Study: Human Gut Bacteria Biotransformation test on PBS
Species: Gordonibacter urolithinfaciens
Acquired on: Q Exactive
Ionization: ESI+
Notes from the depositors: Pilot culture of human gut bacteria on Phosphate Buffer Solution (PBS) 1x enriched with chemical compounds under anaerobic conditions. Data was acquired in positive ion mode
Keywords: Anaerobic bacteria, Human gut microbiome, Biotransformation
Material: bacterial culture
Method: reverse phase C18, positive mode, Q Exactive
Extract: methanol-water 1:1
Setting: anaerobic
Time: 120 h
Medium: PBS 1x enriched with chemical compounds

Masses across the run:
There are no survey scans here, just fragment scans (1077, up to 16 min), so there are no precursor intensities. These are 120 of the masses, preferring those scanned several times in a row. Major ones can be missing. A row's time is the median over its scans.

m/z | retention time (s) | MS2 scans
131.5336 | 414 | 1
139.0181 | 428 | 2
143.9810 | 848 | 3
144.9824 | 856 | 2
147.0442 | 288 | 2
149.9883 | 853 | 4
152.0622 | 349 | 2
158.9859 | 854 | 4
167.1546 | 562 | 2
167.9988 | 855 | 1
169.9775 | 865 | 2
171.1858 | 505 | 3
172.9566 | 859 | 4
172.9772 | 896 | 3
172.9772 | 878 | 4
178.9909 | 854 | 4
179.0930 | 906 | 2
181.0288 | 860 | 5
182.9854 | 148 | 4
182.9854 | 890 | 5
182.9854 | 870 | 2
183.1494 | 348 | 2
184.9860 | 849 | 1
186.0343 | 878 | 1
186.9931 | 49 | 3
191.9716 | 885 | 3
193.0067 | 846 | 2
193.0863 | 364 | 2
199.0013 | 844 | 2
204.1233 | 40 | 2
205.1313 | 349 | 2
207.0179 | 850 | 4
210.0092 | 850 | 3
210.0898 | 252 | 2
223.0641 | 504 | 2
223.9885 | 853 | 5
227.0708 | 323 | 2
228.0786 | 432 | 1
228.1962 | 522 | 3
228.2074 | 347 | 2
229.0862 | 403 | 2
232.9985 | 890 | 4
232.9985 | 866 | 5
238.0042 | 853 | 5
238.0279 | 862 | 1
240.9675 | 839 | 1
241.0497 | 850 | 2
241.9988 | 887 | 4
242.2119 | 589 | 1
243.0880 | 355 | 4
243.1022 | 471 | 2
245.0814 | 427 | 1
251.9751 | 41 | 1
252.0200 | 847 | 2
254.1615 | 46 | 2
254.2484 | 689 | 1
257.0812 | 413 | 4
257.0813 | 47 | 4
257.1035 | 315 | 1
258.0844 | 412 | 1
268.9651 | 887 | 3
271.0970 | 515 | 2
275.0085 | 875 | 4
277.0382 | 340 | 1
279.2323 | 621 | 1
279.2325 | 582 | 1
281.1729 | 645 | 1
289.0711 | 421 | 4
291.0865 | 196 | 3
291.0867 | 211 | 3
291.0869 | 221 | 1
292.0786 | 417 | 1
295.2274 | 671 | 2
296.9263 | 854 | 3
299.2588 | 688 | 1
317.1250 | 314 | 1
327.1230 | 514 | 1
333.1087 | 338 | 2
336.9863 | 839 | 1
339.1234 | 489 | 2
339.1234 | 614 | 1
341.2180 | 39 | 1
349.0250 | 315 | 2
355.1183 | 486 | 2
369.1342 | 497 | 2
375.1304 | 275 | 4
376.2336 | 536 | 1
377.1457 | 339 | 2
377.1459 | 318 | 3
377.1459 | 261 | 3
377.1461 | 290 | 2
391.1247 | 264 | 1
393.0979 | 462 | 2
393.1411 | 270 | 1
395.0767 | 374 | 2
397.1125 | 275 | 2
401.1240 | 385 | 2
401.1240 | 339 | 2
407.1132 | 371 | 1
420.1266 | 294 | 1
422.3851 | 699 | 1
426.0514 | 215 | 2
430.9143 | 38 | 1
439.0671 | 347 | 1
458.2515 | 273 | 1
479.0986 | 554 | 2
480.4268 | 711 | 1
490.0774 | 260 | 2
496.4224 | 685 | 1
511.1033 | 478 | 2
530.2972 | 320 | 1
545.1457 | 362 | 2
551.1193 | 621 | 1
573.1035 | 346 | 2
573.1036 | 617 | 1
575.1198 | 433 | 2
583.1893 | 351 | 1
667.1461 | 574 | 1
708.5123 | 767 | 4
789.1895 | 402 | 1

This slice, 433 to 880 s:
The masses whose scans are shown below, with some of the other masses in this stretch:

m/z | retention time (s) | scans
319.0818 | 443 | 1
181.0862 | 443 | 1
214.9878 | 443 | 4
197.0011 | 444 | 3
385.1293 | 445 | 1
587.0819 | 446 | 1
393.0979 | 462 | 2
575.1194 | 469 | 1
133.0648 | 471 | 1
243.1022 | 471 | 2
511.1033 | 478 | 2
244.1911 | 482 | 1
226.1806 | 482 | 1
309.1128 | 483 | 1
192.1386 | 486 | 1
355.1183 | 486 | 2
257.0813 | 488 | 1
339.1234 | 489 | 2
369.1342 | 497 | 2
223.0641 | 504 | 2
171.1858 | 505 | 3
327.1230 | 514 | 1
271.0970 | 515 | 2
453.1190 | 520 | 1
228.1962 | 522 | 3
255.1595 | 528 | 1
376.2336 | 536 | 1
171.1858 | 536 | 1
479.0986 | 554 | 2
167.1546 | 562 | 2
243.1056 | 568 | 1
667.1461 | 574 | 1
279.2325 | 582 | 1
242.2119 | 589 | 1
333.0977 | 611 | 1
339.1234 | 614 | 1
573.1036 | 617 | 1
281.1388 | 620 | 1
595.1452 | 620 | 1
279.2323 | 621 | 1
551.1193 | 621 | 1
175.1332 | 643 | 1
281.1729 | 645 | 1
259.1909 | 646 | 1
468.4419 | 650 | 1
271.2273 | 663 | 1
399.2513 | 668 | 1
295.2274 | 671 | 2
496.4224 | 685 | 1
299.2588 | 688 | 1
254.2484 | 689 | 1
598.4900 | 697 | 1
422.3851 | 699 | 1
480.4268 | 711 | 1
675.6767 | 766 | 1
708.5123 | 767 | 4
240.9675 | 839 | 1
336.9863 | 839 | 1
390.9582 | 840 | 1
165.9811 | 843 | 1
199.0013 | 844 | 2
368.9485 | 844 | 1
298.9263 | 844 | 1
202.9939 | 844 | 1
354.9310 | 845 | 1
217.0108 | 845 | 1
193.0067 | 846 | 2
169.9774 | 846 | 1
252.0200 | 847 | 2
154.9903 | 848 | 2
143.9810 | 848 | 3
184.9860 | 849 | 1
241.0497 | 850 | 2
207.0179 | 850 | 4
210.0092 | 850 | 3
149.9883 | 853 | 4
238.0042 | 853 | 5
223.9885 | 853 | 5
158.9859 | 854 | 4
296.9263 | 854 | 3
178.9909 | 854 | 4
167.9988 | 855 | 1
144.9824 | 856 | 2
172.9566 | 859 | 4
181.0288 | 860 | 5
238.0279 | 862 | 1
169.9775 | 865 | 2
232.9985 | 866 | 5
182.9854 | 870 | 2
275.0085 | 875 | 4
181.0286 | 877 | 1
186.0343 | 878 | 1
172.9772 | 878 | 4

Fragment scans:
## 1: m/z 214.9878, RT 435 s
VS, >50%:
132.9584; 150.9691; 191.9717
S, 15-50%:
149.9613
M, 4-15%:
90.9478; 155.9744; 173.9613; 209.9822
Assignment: Likely inorganic or metal-containing ion.

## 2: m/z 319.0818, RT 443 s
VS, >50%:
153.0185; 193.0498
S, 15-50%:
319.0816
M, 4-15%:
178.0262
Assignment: C16H15O7+; most likely C16H14O7 as [M+H]+. No structure assigned.
Peaks:
153.0185: C7H5O4+
193.0498: C10H9O4+
319.0816: precursor

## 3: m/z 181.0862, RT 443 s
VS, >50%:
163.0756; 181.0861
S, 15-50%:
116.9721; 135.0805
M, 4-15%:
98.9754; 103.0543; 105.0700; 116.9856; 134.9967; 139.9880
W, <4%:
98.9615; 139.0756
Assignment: C10H12O3, [M+H]+: 1-acetyl-2,4-dimethoxybenzene or an isomer (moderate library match). COc1ccc(C(C)=O)c(OC)c1. (Organic oxygen compounds > Organooxygen compounds).
Peaks:
103.0543: C8H7+
105.0700: C8H9+
135.0805: C9H11O+
139.0756: C8H11O2+
163.0756: C10H11O2+
181.0861: precursor

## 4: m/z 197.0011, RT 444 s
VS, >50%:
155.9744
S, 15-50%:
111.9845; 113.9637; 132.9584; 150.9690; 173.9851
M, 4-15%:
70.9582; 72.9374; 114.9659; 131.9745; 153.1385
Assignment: Likely inorganic or metal-containing ion.

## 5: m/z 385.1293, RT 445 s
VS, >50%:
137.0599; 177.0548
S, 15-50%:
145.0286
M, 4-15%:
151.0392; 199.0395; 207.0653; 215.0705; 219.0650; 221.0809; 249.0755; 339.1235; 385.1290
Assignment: C21H21O7+; most likely C21H20O7 as [M+H]+. No structure assigned.
Peaks:
137.0599: C8H9O2+
145.0286: C9H5O2+
151.0392: C8H7O3+
177.0548: C10H9O3+
199.0395: C12H7O3+
207.0653: C11H11O4+
215.0705: C13H11O3+
219.0650: C12H11O4+
221.0809: C12H13O4+
249.0755: C13H13O5+
339.1235: C20H19O5+
385.1290: precursor

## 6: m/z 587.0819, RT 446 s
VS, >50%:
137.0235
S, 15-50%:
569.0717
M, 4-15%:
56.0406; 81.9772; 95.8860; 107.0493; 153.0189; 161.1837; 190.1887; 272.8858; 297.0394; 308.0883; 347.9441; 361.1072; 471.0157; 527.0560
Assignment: Neutral losses: H2O to 569.0717.

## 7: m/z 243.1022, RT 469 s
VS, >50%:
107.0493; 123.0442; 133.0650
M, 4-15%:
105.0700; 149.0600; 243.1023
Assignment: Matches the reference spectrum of Equol. Formula C15H14O3, ion [M+H]+, structure c1(O)ccc2c(c1)OCC(c1ccc(O)cc1)C2. Class: Phenylpropanoids and polyketides / Isoflavonoids.
Peaks:
105.0700: C8H9+
107.0493: C7H7O+ hydroxybenzyl
123.0442: C7H7O2+
133.0650: C9H9O+
149.0600: C9H9O2+
243.1023: precursor

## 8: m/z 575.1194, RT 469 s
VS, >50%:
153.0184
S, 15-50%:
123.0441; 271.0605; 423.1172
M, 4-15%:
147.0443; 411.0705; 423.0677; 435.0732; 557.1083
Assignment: C30H23O12+; most likely C30H22O12 as [M+H]+. No structure assigned.
Peaks:
123.0441: C7H7O2+
147.0443: C9H7O2+
153.0184: C7H5O4+
271.0605: C15H11O5+
411.0705: C21H15O9+
557.1083: C30H21O11+

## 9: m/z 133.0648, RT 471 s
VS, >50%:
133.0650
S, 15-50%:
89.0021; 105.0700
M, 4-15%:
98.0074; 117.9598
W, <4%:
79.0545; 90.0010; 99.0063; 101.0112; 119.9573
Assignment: Ion formula C9H9O+; adduct and structure open.
Peaks:
79.0545: C6H7+
105.0700: C8H9+
133.0650: precursor

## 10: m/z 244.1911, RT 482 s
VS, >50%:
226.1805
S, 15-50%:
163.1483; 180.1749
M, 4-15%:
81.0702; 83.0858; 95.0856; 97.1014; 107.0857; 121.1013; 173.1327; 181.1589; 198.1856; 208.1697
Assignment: C13H26NO3+; most likely C13H25NO3 as [M+H]+. No structure assigned.
Possible structures for C13H25NO3 [M+H]+ (probability):
13-amino-13-oxotridecanoic acid, NC(=O)CCCCCCCCCCCC(=O)O (in silico) 0.21
not listed 0.79
Peaks:
81.0702: C6H9+
83.0858: C6H11+
95.0856: C7H11+
97.1014: C7H13+
107.0857: C8H11+
121.1013: C9H13+
163.1483: C12H19+
173.1327: C13H17+
180.1749: C12H22N+
181.1589: C12H21O+
198.1856: C12H24NO+
208.1697: C13H22NO+
226.1805: C13H24NO2+

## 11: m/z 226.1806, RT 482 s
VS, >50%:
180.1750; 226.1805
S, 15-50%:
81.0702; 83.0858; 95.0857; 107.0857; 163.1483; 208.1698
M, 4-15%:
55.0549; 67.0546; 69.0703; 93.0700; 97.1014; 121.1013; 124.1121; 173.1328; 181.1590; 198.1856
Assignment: Elutes with scan 10, and the two masses fit one molecule, C13H25NO3, as [M+H]+ there and [M+H-H2O]+ here. That would make the ion C13H24NO2+.
Peaks:
55.0549: C4H7+
67.0546: C5H7+
69.0703: C5H9+
81.0702: C6H9+
83.0858: C6H11+
93.0700: C7H9+
95.0857: C7H11+
97.1014: C7H13+
107.0857: C8H11+
121.1013: C9H13+
124.1121: C8H14N+
163.1483: C12H19+
180.1750: C12H22N+
181.1590: C12H21O+
226.1805: precursor

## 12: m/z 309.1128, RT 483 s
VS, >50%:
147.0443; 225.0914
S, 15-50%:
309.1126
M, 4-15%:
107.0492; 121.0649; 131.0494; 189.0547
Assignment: [M+H]+ of Bisdemethoxycurcumin (C19H16O4); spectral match. O=C(C=Cc1ccc(O)cc1)CC(=O)C=Cc1ccc(O)cc1 Ambiguous: 5-hydroxy-1,7-bis(4-hydroxyphenyl)hepta-1,4,6-trien-3-one (O=C(C=Cc1ccc(O)cc1)C=C(O)C=Cc1ccc(O)cc1) fits too.
Peaks:
107.0492: C7H7O+
121.0649: C8H9O+
131.0494: C9H7O+
147.0443: C9H7O2+
189.0547: C11H9O3+
225.0914: C15H13O2+
309.1126: precursor

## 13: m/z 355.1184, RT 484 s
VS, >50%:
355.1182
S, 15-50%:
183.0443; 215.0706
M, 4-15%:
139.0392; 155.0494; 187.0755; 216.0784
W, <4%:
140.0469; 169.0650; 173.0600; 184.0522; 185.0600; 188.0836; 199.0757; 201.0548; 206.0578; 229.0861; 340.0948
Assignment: C20H19O6+; most likely C20H18O6 as [M+H]+. No structure assigned.
Peaks:
139.0392: C7H7O3+
155.0494: C11H7O+
169.0650: C12H9O+
173.0600: C11H9O2+
183.0443: C12H7O2+
184.0522: C12H8O2+•
185.0600: C12H9O2+
187.0755: C12H11O2+
188.0836: C12H12O2+•
199.0757: C13H11O2+
201.0548: C12H9O3+
206.0578: C11H10O4+•
215.0706: C13H11O3+
216.0784: C13H12O3+•
229.0861: C14H13O3+
340.0948: C19H16O6+•
355.1182: precursor

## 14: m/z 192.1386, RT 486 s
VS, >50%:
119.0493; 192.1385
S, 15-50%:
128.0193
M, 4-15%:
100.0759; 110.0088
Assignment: Ion formula C12H18NO+; adduct and structure open. Likely class: Benzene and substituted derivatives.
Peaks:
100.0759: C5H10NO+
119.0493: C8H7O+
192.1385: precursor

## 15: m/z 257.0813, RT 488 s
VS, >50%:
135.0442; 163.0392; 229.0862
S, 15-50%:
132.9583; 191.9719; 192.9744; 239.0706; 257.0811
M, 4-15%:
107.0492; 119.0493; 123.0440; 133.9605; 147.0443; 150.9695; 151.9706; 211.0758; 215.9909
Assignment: C15H13O4+; most likely C15H12O4 as [M+H]+. No structure assigned.
Possible structures for C15H12O4 [M+H]+ (probability):
5-hydroxy-3-(4-hydroxyphenyl)-2,3-dihydrochromen-4-one, O=C1c2c(O)cccc2OCC1c1ccc(O)cc1 0.07
2-Dehydro-O-desmethylangolensin, C=C(C(=O)c1ccc(O)cc1O)c1ccc(O)cc1 0.05
not listed 0.88
Peaks:
107.0492: C7H7O+
119.0493: C8H7O+
123.0440: C7H7O2+
135.0442: C8H7O2+
147.0443: C9H7O2+
163.0392: C9H7O3+
211.0758: C14H11O2+
229.0862: C14H13O3+
239.0706: C15H11O3+
257.0811: precursor

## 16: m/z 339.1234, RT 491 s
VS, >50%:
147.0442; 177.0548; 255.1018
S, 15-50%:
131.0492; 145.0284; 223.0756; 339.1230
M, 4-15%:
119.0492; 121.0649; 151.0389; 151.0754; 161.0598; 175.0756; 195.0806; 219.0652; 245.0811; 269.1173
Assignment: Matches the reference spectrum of Demethoxycurcumin. Formula C20H18O5, ion [M+H]+, structure O=C(C=Cc1ccc(O)c(OC)c1)CC(=O)C=Cc1ccc(O)cc1.
Peaks:
119.0492: C8H7O+
121.0649: C8H9O+
131.0492: C9H7O+
145.0284: C9H5O2+
147.0442: C9H7O2+ coumaroyl acylium
151.0389: C8H7O3+
151.0754: C9H11O2+
161.0598: C10H9O2+
175.0756: C11H11O2+
177.0548: C10H9O3+ feruloyl acylium
195.0806: C14H11O+
219.0652: C12H11O4+
223.0756: C15H11O2+
255.1018: C16H15O3+
269.1173: C17H17O3+
339.1230: precursor

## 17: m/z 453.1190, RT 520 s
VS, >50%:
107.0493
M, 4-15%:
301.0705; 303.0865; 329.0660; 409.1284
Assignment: Ion formula C24H21O9+; adduct and structure open.
Peaks:
107.0493: C7H7O+
301.0705: C16H13O6+
303.0865: C16H15O6+
329.0660: C17H13O7+
409.1284: C23H21O7+

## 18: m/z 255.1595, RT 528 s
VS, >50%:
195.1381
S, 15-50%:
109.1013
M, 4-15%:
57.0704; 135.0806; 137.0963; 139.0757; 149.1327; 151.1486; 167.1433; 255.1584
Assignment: Ion formula C14H23O4+; adduct and structure open.
Peaks:
57.0704: C4H9+
109.1013: C8H13+
135.0806: C9H11O+
137.0963: C9H13O+
139.0757: C8H11O2+
149.1327: C11H17+
151.1486: C11H19+
167.1433: C11H19O+
195.1381: C12H19O2+
255.1584: precursor

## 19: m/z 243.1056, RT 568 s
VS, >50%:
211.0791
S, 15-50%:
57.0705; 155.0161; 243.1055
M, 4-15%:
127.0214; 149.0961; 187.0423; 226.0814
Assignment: Ion formula probably C12H19O3S+. Likely class: Benzene and substituted derivatives.
Peaks:
57.0705: C4H9+
127.0214: C6H7OS+
149.0961: C10H13O+
155.0161: C7H7O2S+
187.0423: C8H11O3S+
211.0791: C11H15O2S+
243.1055: precursor

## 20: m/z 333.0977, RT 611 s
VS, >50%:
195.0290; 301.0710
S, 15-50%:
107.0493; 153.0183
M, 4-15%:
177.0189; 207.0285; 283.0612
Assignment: C17H17O7+; most likely C17H16O7 as [M+H]+. No structure assigned.
Peaks:
107.0493: C7H7O+
153.0183: C7H5O4+
177.0189: C9H5O4+
195.0290: C9H7O5+
207.0285: C10H7O5+
283.0612: C16H11O5+
301.0710: C16H13O6+

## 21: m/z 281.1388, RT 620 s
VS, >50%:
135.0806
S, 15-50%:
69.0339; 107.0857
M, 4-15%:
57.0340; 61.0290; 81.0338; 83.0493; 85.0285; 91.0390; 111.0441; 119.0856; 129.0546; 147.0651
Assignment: Ion formula C15H21O5+; adduct and structure open.
Possible structures for C15H22O6 [M+H-H2O]+ (probability):
Cc1ccc(C2OC(CO)C(O)C(C(O)CO)O2)cc1C 0.27
Cc1ccc(C2OCC(O)C(C(O)C(O)CO)O2)cc1C 0.09
Cc1ccc(C2OCC(O)C(C(O)C(O)CO)O2)c(C)c1 0.07
not listed 0.57
Peaks:
57.0340: C3H5O+
61.0290: C2H5O2+
69.0339: C4H5O+
81.0338: C5H5O+
83.0493: C5H7O+
85.0285: C4H5O2+
91.0390: C3H7O3+
107.0857: C8H11+
111.0441: C6H7O2+
119.0856: C9H11+
129.0546: C6H9O3+
135.0806: C9H11O+
147.0651: C6H11O4+

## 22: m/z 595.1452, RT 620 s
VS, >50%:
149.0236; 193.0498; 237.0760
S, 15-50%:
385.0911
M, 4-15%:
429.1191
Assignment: Ion formula C30H27O13+; adduct and structure open.
Peaks:
149.0236: C8H5O3+
193.0498: C10H9O4+
237.0760: C12H13O5+
385.0911: C20H17O8+
429.1191: C22H21O9+

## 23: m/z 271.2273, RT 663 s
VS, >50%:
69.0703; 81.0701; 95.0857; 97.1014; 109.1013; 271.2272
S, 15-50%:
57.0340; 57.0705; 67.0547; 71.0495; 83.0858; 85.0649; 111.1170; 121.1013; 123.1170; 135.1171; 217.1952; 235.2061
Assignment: Ion formula C16H31O3+; adduct and structure open.
Peaks:
57.0340: C3H5O+
57.0705: C4H9+
67.0547: C5H7+
69.0703: C5H9+
71.0495: C4H7O+
81.0701: C6H9+
83.0858: C6H11+
85.0649: C5H9O+
95.0857: C7H11+
97.1014: C7H13+
109.1013: C8H13+
111.1170: C8H15+
121.1013: C9H13+
123.1170: C9H15+
135.1171: C10H15+
217.1952: C16H25+
235.2061: C16H27O+
271.2272: precursor

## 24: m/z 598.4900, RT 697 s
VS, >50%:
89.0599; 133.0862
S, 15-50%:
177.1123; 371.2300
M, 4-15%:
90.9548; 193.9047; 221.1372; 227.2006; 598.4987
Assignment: C31H68NO9+; most likely C31H64O9 as [M+NH4]+. No structure assigned.
Possible structures for C31H64O9 [M+NH4]+ (probability):
CCCCCCCCCCCCCCCOCCOCCOCCOCCOCCOCCOCCOCCO 0.26
CCCCCCCCCCCCCC(C)OCCOCCOCCOCCOCCOCCOCCOCCO (in silico) 0.05
CC(C)CCCC(C)CCCC(C)CCOCCOCCOCCOCCOCCOCCOCCOCCO 0.04
not listed 0.65
Peaks:
227.2006: C14H27O2+

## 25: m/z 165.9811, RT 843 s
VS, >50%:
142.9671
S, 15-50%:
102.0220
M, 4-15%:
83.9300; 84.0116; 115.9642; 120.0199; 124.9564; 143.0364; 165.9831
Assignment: Likely inorganic or metal-containing ion.

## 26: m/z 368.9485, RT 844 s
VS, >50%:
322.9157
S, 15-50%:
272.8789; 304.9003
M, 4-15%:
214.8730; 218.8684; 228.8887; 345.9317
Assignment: Likely inorganic or metal-containing ion.

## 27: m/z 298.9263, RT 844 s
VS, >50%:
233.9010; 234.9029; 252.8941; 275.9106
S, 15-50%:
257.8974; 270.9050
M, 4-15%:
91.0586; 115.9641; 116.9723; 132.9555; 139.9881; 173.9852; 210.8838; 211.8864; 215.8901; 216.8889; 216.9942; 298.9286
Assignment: Likely inorganic or metal-containing ion.

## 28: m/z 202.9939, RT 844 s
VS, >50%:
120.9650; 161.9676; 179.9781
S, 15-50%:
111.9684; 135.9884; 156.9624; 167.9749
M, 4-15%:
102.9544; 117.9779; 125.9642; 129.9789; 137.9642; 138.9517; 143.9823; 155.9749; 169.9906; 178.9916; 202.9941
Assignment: Likely inorganic or metal-containing ion.

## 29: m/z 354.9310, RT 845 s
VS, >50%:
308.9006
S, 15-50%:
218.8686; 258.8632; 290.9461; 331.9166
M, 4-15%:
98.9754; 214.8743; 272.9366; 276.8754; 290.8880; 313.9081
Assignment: Likely inorganic or metal-containing ion.

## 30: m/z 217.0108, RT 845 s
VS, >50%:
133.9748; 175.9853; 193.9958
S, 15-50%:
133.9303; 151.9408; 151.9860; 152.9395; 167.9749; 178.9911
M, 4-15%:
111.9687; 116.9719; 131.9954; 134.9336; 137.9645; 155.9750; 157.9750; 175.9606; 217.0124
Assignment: Likely inorganic or metal-containing ion.

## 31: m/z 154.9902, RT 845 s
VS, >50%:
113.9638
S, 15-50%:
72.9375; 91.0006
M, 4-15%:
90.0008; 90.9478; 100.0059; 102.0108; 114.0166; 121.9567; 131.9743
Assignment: Probably not a sample metabolite as such: iron adduct ion, FeC4H7N2O+.

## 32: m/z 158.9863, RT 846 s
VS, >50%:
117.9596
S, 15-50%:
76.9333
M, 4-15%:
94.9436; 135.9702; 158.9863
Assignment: Likely inorganic or metal-containing ion.

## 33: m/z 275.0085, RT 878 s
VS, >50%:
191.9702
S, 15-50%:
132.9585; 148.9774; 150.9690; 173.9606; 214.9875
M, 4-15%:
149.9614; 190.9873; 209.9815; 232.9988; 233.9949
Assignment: Likely inorganic or metal-containing ion.

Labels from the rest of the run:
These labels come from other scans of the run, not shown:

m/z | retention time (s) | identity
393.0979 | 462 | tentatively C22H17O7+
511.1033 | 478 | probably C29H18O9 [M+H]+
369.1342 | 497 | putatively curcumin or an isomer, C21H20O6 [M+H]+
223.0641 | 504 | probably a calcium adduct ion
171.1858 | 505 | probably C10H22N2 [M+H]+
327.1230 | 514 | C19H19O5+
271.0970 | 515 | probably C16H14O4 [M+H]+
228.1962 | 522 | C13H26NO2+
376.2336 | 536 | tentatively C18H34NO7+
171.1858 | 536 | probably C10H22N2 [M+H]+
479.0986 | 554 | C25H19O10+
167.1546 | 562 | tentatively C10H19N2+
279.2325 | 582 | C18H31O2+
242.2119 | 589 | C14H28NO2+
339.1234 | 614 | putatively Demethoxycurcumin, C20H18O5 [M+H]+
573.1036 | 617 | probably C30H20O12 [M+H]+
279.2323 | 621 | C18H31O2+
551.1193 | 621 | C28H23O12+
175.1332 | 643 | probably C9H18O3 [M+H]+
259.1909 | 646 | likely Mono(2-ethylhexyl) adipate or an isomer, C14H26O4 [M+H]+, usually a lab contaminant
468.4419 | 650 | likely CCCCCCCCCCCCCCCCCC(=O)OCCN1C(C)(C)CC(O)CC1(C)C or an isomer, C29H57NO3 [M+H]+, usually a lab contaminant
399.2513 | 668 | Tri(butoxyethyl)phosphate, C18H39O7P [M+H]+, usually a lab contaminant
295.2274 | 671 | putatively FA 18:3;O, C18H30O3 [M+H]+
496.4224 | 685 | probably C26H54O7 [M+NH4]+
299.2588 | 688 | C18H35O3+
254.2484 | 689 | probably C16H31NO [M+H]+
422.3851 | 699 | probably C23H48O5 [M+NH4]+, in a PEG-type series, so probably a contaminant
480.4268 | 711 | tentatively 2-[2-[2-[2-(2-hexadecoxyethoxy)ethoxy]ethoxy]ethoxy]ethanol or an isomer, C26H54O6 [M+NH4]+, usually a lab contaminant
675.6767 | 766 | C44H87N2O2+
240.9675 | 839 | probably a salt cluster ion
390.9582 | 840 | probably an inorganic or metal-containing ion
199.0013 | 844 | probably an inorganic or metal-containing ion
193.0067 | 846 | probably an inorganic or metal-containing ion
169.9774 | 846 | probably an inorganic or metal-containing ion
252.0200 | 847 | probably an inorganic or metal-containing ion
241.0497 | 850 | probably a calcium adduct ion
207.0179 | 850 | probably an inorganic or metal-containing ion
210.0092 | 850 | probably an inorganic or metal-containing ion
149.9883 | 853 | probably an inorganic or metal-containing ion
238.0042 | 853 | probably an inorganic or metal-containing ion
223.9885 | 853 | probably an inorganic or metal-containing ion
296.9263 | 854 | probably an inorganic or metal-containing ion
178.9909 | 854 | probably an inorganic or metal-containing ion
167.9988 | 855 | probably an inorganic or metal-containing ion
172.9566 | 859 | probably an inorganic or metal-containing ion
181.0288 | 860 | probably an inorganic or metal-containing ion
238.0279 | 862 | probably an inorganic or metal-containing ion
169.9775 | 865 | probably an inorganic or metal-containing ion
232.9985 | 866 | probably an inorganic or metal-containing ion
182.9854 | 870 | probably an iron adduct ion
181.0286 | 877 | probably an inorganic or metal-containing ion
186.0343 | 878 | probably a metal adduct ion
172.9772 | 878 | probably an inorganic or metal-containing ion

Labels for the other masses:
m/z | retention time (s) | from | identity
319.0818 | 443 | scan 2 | probably C16H14O7 [M+H]+
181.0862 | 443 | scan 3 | tentatively 1-acetyl-2,4-dimethoxybenzene or an isomer, C10H12O3 [M+H]+
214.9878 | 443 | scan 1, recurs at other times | probably an inorganic or metal-containing ion (perhaps background, or a peak's tail)
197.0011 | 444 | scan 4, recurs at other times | probably an inorganic or metal-containing ion (perhaps background, or a peak's tail)
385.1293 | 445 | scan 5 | probably C21H20O7 [M+H]+
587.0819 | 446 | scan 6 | not assigned
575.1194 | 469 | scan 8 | probably C30H22O12 [M+H]+
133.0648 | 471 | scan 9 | C9H9O+
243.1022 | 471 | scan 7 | putatively Equol, C15H14O3 [M+H]+
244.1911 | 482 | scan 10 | probably C13H25NO3 [M+H]+
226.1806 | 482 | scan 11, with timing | probably [M+H-H2O]+ of the molecule that gives 244.1911 (C13H25NO3)
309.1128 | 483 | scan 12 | putatively Bisdemethoxycurcumin or an isomer, C19H16O4 [M+H]+
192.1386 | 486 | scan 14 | C12H18NO+
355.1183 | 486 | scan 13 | probably C20H18O6 [M+H]+
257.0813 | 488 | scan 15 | probably C15H12O4 [M+H]+
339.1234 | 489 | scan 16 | putatively Demethoxycurcumin, C20H18O5 [M+H]+
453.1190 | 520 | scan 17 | C24H21O9+
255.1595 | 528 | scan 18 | C14H23O4+
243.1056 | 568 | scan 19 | tentatively C12H19O3S+
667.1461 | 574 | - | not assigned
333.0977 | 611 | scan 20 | probably C17H16O7 [M+H]+
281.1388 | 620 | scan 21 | C15H21O5+
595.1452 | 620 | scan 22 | C30H27O13+
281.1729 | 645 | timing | probably [M+Na]+ of the molecule that gives 259.1909 (likely Mono(2-ethylhexyl) adipate or an isomer), usually a lab contaminant
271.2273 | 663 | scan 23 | C16H31O3+
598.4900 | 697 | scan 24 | probably C31H64O9 [M+NH4]+, in a PEG-type series, so probably a contaminant
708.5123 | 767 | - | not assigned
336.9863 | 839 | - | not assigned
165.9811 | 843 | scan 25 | probably an inorganic or metal-containing ion
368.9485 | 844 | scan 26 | probably an inorganic or metal-containing ion
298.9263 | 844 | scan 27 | probably an inorganic or metal-containing ion
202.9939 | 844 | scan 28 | probably an inorganic or metal-containing ion
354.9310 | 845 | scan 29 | probably an inorganic or metal-containing ion
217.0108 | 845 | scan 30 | probably an inorganic or metal-containing ion
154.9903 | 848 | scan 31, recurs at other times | probably an iron adduct ion (perhaps background, or a peak's tail)
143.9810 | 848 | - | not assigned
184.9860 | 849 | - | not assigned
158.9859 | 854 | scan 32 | probably an inorganic or metal-containing ion
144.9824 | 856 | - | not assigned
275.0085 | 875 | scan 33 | probably an inorganic or metal-containing ion

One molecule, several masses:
- At 482 s, 2 masses probably come from one molecule, C13H25NO3: 244.1911 [M+H]+ and 226.1806 [M+H-H2O]+.
- At 646 s, 2 masses probably come from one molecule, likely Mono(2-ethylhexyl) adipate or an isomer (C14H26O4), usually a lab contaminant: 259.1909 [M+H]+ and 281.1729 [M+Na]+.